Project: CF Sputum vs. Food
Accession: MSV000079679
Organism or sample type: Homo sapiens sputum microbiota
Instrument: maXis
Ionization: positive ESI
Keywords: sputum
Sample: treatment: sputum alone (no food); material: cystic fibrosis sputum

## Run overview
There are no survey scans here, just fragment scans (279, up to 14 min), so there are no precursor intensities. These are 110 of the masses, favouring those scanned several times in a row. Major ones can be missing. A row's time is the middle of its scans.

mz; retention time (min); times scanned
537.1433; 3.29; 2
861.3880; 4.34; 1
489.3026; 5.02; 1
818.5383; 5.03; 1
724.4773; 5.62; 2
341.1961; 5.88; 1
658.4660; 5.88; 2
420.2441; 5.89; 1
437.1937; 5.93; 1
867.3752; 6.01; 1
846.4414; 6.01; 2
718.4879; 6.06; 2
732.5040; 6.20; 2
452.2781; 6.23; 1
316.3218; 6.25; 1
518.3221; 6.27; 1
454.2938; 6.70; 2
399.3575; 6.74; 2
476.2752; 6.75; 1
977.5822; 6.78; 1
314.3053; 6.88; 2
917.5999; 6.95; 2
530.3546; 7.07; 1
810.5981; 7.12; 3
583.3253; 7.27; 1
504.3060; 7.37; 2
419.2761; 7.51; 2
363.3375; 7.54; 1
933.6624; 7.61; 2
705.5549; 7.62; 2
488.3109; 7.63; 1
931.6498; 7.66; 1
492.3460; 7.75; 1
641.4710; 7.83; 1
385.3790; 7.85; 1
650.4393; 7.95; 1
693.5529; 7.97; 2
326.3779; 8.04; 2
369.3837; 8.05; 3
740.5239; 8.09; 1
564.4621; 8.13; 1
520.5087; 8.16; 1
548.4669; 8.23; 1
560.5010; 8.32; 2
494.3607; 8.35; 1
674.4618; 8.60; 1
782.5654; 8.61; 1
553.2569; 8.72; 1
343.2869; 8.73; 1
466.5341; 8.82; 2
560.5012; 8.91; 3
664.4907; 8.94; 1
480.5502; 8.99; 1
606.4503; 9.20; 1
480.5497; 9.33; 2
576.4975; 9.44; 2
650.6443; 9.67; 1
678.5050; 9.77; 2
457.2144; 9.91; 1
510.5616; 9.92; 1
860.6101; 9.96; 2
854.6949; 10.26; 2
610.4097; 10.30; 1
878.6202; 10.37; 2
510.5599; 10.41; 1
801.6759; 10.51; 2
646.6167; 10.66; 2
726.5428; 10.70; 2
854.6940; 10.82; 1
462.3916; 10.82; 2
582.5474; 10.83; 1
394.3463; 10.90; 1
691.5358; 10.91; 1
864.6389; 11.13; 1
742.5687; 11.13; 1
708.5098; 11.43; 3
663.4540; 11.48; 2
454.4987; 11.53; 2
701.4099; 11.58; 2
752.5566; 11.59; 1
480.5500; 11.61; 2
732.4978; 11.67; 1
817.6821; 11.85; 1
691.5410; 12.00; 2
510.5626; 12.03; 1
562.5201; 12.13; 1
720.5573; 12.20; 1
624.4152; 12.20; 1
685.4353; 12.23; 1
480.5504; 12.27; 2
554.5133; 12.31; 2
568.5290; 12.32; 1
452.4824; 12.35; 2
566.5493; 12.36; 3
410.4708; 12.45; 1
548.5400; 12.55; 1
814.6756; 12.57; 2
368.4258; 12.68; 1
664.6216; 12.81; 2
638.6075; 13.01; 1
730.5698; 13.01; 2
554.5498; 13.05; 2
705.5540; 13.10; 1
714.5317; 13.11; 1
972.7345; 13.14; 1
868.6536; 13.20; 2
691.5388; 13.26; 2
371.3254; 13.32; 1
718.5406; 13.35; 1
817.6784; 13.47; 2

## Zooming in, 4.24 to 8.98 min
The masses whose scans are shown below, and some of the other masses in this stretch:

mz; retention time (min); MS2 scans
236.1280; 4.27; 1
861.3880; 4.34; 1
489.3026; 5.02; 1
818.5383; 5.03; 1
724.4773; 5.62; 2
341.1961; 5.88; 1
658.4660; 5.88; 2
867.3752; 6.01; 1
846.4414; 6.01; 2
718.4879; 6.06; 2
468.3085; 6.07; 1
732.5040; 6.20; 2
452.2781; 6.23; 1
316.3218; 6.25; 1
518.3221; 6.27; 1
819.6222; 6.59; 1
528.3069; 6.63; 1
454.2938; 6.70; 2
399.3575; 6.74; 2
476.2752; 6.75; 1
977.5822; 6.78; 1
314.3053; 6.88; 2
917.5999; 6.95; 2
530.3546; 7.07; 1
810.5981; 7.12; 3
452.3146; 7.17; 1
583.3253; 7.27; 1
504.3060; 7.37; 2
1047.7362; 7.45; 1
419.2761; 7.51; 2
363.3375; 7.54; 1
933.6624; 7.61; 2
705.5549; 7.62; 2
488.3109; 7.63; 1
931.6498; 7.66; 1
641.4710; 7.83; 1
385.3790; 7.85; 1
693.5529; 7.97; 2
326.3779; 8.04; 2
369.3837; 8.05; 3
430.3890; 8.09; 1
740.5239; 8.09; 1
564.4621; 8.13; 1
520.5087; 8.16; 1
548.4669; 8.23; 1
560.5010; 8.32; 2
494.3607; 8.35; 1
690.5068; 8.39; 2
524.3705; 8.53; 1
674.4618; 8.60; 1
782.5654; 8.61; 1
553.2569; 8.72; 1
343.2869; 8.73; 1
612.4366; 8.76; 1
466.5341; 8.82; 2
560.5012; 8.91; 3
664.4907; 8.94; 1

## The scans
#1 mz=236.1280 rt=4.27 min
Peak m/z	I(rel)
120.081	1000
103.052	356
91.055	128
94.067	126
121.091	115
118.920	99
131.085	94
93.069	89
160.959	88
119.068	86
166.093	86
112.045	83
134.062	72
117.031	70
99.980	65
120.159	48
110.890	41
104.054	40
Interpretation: Ion C13H18NO3+, likely [M+H]+ of C13H17NO3; structure open.
Assigned peaks:
  131.085: C10H11+ loss of C3H7NO3
  120.081: C8H10N+ loss of C5H8O3
  93.069: C7H9+ loss of C6H9NO3
  91.055: C7H7+ loss of C6H11NO3
Chance of each structure for C13H17NO3 [M+H]+:
  2-(2-methylpropanoylamino)-3-phenylpropanoic acid, CC(C)C(=O)NC(Cc1ccccc1)C(=O)O 0.14
  Phe-C4:0, CCCC(=O)NC(Cc1ccccc1)C(=O)O 0.04
  ethyl 2-acetamido-3-phenylpropanoate, CCOC(=O)C(Cc1ccccc1)NC(C)=O 0.04
  something else 0.78

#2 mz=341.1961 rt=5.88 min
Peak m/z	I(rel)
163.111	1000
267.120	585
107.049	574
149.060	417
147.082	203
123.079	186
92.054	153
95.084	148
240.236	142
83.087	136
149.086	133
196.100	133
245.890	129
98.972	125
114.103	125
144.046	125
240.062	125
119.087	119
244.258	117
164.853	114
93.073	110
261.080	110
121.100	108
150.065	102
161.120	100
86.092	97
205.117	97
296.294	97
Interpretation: Ion formula probably C18H29O6+.

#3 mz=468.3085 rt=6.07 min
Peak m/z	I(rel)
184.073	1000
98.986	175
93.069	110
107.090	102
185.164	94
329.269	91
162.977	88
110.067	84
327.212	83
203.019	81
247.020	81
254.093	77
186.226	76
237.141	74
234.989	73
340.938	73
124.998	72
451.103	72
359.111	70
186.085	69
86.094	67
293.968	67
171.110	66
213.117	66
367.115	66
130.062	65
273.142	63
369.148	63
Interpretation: Ion formula probably C22H47NO7P+. Class: Glycerophospholipids.
Assigned peaks:
  329.269: C19H37O4+ loss of C3H10NO3P
  93.069: C7H9+

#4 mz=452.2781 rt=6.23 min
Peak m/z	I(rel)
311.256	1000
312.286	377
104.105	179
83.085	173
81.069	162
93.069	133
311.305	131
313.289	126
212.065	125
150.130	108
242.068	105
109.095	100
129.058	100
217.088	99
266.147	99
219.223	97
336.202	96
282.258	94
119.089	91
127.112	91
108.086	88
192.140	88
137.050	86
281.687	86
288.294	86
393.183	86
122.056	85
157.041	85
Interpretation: By mass alone: 127.112 C8H15O+, 93.069 C7H9+, 83.085 C6H11+.

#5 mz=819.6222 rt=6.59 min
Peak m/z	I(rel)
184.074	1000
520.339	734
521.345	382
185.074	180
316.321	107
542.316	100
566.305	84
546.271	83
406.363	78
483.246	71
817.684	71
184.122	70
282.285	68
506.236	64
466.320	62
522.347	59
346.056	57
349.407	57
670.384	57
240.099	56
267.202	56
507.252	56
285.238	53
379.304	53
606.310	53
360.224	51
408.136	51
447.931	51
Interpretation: Tentatively the lipid PC 36:2;O (C44H84NO9P, [M+NH4]+).
Assigned peaks:
  520.339: C26H51NO7P+
  483.246: C20H40N2O9P+
  379.304: C20H43O6+
  316.321: C19H42NO2+
  240.099: C8H19NO5P+

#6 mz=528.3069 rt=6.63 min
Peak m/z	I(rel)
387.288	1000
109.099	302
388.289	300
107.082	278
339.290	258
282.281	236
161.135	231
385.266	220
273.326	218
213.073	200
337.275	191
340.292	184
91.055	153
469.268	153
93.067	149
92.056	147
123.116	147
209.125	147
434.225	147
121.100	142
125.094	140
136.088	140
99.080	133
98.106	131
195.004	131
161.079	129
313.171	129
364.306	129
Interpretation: Fragments are those of a lysophosphatidylethanolamine. Mass fits LPE 22:5, C27H46NO7P, as [M+H]+.
Assigned peaks:
  339.290: C21H39O3+ loss of C6H8NO4P
  337.275: C21H37O3+ loss of C6H10NO4P
  282.281: C18H36NO+
  123.116: C9H15+
  91.055: C7H7+

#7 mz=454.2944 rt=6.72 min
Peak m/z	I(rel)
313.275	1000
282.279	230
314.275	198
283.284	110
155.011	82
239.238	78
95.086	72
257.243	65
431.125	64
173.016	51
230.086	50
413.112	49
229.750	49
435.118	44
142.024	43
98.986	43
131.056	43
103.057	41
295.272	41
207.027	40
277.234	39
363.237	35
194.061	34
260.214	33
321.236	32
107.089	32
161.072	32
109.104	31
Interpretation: Level 3: LPE 16:0 | C21H44NO7P | [M+H]+.
Assigned peaks:
  313.275: C19H37O3+ loss of C2H8NO4P
  282.279: C18H36NO+ loss of C3H9O6P
  239.238: C16H31O+
  155.011: C3H8O5P+
  95.086: C7H11+

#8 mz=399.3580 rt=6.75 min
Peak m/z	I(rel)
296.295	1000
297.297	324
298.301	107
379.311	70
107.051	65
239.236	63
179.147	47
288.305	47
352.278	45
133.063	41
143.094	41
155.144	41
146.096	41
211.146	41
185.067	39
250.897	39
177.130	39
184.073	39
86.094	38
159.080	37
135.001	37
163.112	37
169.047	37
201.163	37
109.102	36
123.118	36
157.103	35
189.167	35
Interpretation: Ion C23H47N2O3+, likely [M+H]+ of C23H46N2O3; structure open. Class: Carboxylic acids and derivatives.
Assigned peaks:
  296.295: C19H38NO+ loss of C4H9NO2
  239.236: C16H31O+ loss of C7H16N2O2
  155.144: C10H19O+
  146.096: C10H12N+
Chance of each structure for C23H46N2O3 [M+H]+:
  pendecamaine, CCCCCCCCCCCCCCCC(=O)NCCC[N+](C)(C)CC(=O)[O-] 0.49
  something else 0.51

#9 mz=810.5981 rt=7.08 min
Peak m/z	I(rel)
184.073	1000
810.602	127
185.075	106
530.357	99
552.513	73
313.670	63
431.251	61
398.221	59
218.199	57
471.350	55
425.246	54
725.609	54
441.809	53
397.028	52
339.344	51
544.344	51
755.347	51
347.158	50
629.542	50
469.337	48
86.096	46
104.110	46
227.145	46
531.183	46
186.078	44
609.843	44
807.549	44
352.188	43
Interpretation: phosphatidylcholine; PC 38:4; C46H84NO8P; [M+H]+.
Assigned peaks:
  810.602: C46H85NO8P+ precursor
  552.513: C38H66NO+
  425.246: C23H38O5P+
  352.188: C15H31NO6P+
  86.096: C5H12N+

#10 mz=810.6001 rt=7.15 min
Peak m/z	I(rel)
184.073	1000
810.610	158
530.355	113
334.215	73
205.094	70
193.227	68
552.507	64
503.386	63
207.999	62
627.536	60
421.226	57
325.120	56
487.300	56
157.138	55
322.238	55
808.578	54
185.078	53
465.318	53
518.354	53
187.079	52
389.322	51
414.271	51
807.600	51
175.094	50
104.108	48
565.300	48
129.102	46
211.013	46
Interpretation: Level 3: PC 38:4 | C46H84NO8P | [M+H]+.
Assigned peaks:
  810.610: C46H85NO8P+ precursor
  627.536: C41H71O4+ loss of C5H14NO4P
  503.386: C28H56O5P+
  389.322: C29H41+
  334.215: C16H33NO4P+
  325.120: C16H22O5P+
  322.238: C19H32NO3+

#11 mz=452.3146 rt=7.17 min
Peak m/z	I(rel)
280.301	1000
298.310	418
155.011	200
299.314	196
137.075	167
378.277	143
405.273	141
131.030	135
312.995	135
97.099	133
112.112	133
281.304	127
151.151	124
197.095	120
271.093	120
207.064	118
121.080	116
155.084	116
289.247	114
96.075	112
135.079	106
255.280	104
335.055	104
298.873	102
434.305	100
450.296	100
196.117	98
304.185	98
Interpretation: Ion formula probably C22H47NO6P+.

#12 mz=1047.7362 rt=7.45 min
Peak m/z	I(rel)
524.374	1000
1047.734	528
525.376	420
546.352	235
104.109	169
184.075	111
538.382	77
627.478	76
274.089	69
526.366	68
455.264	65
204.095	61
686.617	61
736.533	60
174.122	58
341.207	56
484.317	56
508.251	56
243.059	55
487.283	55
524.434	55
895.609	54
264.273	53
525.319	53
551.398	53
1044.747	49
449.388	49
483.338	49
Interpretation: Ion formula probably C52H109N2O14P2+. Another ion of the same compound would help confirm this. Some main peaks are unassigned, so the spectrum may be mixed.

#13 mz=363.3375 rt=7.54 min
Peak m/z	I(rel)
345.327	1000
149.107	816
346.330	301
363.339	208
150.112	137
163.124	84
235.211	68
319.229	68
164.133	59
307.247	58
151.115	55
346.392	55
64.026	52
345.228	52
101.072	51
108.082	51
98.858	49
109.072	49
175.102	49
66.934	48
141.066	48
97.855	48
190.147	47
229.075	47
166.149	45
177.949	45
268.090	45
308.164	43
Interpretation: Ion formula probably C23H43N2O+.
Assigned peaks:
  363.339: C23H43N2O+ precursor
  345.327: C23H41N2+ loss of H2O
  149.107: C9H13N2+
  101.072: C4H9N2O+

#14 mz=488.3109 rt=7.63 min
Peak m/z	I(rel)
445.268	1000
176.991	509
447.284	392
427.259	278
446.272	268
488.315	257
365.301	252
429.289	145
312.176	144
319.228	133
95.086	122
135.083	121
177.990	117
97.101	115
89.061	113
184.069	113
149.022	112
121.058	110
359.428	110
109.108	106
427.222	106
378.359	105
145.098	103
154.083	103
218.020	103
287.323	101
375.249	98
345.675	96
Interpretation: Tentatively the lipid LPE O-18:1 (C23H48NO6P, [M+Na]+).

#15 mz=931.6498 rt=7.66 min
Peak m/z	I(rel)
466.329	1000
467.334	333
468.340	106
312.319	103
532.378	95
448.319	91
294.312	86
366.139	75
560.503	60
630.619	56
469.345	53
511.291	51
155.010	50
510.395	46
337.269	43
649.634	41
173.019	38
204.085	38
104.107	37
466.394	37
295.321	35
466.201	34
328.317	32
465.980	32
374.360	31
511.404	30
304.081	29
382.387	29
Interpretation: Elutes with scan 14, and together they fit one molecule, C23H48NO6P, as [M+Na]+ there and [2M+H]+ here. Tentatively the lipid LPE O-18:1 (C23H48NO6P, [2M+H]+). Another ion of the same compound would help confirm this.
Assigned peaks:
  630.619: C42H80NO2+
  532.378: C28H55NO6P+
  466.329: C23H49NO6P+
  448.319: C23H47NO5P+
  337.269: C16H37N2O5+
  155.010: C5H3N2O4+

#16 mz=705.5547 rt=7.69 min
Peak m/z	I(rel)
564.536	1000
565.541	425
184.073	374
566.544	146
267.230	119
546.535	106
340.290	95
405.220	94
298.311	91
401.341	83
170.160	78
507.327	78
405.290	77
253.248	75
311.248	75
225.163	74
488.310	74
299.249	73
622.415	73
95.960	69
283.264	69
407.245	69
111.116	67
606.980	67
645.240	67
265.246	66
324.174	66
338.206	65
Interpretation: Ion formula probably C38H78N2O7P+.
Assigned peaks:
  564.536: C36H70NO3+ loss of C2H8NO4P
  405.290: C20H42N2O4P+
  311.248: C21H31N2+
  298.311: C19H40NO+
  283.264: C18H35O2+
  225.163: C17H21+
  111.116: C8H15+

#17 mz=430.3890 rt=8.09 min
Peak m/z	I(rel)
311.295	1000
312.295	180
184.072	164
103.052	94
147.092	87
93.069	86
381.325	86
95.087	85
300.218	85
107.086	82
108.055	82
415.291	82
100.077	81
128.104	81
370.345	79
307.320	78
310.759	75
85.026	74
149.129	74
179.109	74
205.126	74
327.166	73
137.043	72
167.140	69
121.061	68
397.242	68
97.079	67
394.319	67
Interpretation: Ion formula probably C25H52NO4+.
Assigned peaks:
  311.295: C20H39O2+ loss of C5H13NO2
  107.086: C8H11+
  93.069: C7H9+

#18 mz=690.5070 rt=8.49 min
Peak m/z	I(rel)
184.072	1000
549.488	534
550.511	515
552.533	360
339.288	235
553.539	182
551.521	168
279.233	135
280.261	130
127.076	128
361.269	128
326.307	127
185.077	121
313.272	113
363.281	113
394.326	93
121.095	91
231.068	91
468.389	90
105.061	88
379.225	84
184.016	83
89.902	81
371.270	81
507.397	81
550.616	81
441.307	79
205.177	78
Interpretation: The ion is C37H73NO8P+. Class: Glycerophospholipids.
Assigned peaks:
  549.488: C35H65O4+ loss of C2H8NO4P
  379.225: C18H36O6P+
  371.270: C21H40O3P+
  339.288: C21H39O3+
  326.307: C20H40NO2+
  279.233: C18H31O2+
  184.016: C7H7NO3P+
  127.076: C7H11O2+

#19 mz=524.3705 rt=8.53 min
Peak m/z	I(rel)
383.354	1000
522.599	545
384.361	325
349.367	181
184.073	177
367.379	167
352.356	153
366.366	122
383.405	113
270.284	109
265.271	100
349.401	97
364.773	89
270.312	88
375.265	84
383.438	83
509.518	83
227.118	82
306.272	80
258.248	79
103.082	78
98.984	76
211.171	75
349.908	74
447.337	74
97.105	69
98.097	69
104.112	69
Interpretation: The ion is C26H55NO7P+. Class: Glycerophospholipids.
Assigned peaks:
  383.354: C24H47O3+ loss of C2H8NO4P
  375.265: C20H40O4P+ loss of C6H15NO3
  352.356: C23H46NO+ loss of C3H9O6P
  98.984: H4O4P+
  98.097: C6H12N+

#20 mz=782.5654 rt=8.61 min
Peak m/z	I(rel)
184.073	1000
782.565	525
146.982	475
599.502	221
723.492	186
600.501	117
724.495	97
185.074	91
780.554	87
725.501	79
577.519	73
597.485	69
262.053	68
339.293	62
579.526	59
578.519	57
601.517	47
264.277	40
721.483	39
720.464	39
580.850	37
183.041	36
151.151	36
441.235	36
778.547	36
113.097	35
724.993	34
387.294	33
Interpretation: The ion is C42H82NNaO8P+. Class: Glycerophospholipids.
Assigned peaks:
  782.565: C42H82NNaO8P+ precursor
  723.492: C39H73NaO8P+ loss of C3H9N
  601.517: C37H70NaO4+ loss of C5H12NO4P
  146.982: C2H5NaO4P+

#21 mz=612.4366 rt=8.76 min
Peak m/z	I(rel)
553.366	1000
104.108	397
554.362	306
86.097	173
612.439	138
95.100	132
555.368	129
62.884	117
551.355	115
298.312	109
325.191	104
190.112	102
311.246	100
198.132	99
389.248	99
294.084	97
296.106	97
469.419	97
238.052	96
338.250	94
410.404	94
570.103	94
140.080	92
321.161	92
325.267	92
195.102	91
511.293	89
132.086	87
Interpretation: By mass alone: 104.108 C5H14NO+, 86.097 C5H12N+.

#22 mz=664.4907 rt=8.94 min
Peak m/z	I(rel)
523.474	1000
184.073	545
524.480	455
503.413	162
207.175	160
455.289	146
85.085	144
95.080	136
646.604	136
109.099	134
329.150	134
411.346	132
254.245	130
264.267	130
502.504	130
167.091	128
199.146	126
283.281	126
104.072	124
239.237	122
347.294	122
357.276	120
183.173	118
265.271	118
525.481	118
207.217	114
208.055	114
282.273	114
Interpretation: The ion is C35H71NO8P+. Class: Glycerophospholipids.
Assigned peaks:
  523.474: C33H63O4+ loss of C2H8NO4P
  503.413: C32H55O4+
  411.346: C25H47O4+
  347.294: C23H39O2+
  329.150: C16H26O5P+
  239.237: C16H31O+
  207.175: C14H23O+
  167.091: C6H15O5+
  104.072: C4H10NO2+

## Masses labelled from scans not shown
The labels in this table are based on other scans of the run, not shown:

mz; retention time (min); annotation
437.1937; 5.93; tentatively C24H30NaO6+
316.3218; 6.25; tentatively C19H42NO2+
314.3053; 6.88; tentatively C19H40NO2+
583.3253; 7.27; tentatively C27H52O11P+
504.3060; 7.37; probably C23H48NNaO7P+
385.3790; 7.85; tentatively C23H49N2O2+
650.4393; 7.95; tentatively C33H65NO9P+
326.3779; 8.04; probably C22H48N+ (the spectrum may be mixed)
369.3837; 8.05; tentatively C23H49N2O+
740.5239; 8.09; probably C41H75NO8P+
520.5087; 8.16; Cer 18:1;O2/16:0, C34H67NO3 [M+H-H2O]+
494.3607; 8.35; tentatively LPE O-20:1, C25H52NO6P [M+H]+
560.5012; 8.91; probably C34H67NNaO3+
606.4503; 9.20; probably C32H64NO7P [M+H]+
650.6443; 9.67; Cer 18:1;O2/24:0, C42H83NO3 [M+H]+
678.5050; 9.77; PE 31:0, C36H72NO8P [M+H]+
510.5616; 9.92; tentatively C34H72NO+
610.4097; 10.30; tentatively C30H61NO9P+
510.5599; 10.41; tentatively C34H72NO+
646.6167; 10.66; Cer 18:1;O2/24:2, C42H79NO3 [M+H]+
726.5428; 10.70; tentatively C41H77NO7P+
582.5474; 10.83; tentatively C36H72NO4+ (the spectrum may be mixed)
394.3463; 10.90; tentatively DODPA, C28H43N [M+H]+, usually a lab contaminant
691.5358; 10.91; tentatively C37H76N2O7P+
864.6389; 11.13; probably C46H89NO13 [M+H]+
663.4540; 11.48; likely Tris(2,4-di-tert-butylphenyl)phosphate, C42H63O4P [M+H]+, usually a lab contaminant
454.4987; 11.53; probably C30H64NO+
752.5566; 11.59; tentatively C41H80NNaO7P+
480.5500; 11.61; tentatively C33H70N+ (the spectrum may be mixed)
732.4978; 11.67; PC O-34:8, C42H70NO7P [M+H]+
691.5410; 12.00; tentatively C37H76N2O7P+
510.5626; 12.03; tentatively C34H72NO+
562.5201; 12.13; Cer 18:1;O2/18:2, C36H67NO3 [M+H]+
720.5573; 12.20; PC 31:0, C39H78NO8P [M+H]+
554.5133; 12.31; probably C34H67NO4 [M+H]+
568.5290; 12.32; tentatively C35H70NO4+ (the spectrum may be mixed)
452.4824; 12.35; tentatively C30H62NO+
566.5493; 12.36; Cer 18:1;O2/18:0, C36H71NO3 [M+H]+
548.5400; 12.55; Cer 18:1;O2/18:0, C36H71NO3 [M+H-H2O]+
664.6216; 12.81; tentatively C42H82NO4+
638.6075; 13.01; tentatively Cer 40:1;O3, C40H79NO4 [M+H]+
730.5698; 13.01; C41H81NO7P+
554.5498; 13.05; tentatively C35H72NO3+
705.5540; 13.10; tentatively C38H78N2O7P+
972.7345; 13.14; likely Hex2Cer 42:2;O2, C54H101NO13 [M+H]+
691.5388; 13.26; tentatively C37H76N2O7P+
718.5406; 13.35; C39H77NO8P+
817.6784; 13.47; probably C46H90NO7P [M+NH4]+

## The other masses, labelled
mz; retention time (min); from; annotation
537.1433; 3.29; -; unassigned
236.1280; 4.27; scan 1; probably C13H17NO3 [M+H]+
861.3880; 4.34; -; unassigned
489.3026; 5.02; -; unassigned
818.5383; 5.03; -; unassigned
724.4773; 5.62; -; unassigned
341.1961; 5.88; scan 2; tentatively C18H29O6+
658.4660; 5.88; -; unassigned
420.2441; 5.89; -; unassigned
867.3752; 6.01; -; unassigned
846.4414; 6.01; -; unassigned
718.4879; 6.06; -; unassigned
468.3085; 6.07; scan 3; tentatively C22H47NO7P+
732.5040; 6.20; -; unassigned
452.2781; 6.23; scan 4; unassigned
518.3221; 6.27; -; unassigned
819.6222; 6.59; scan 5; tentatively PC 36:2;O, C44H84NO9P [M+NH4]+
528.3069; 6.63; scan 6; LPE 22:5, C27H46NO7P [M+H]+
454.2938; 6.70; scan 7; LPE 16:0, C21H44NO7P [M+H]+
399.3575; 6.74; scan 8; probably C23H46N2O3 [M+H]+
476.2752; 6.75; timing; probably [M+Na]+ of the molecule that gives 454.2938 (LPE 16:0)
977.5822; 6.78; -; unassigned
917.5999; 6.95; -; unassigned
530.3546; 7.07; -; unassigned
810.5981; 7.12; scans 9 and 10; PC 38:4, C46H84NO8P [M+H]+
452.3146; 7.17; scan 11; tentatively C22H47NO6P+
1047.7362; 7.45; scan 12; tentatively C52H109N2O14P2+ (the spectrum may be mixed)
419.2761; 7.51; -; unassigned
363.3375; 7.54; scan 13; tentatively C23H43N2O+
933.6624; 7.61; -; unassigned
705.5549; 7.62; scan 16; tentatively C38H78N2O7P+
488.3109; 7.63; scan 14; tentatively LPE O-18:1, C23H48NO6P [M+Na]+
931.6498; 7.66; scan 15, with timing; probably [2M+H]+ of the molecule that gives 488.3109 (tentatively LPE O-18:1)
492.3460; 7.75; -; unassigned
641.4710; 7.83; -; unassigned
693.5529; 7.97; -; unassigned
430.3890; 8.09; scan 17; tentatively C25H52NO4+
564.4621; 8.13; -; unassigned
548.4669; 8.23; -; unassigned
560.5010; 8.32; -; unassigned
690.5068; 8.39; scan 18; C37H73NO8P+
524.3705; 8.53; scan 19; C26H55NO7P+
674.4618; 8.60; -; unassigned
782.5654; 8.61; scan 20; C42H82NNaO8P+
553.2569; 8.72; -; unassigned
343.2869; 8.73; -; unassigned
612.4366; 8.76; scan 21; unassigned
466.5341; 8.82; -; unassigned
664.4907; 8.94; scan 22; C35H71NO8P+
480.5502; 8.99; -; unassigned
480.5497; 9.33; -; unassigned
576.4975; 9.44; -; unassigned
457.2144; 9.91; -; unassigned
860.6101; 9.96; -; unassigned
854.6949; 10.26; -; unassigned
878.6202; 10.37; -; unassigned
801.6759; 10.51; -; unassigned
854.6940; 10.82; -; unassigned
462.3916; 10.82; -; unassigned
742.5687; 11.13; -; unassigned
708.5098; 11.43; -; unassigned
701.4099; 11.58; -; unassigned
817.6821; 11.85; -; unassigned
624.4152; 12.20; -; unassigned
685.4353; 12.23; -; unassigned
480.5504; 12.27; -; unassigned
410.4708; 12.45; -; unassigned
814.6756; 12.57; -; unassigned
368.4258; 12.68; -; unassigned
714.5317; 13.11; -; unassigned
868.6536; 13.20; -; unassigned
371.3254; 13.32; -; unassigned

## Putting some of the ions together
- At 6.70 min, 2 masses probably come from one molecule, LPE 16:0 (C21H44NO7P): 454.2938 [M+H]+ and 476.2752 [M+Na]+.
- At 7.63 min, 2 masses probably come from one molecule, tentatively LPE O-18:1 (C23H48NO6P): 488.3109 [M+Na]+ and 931.6498 [2M+H]+.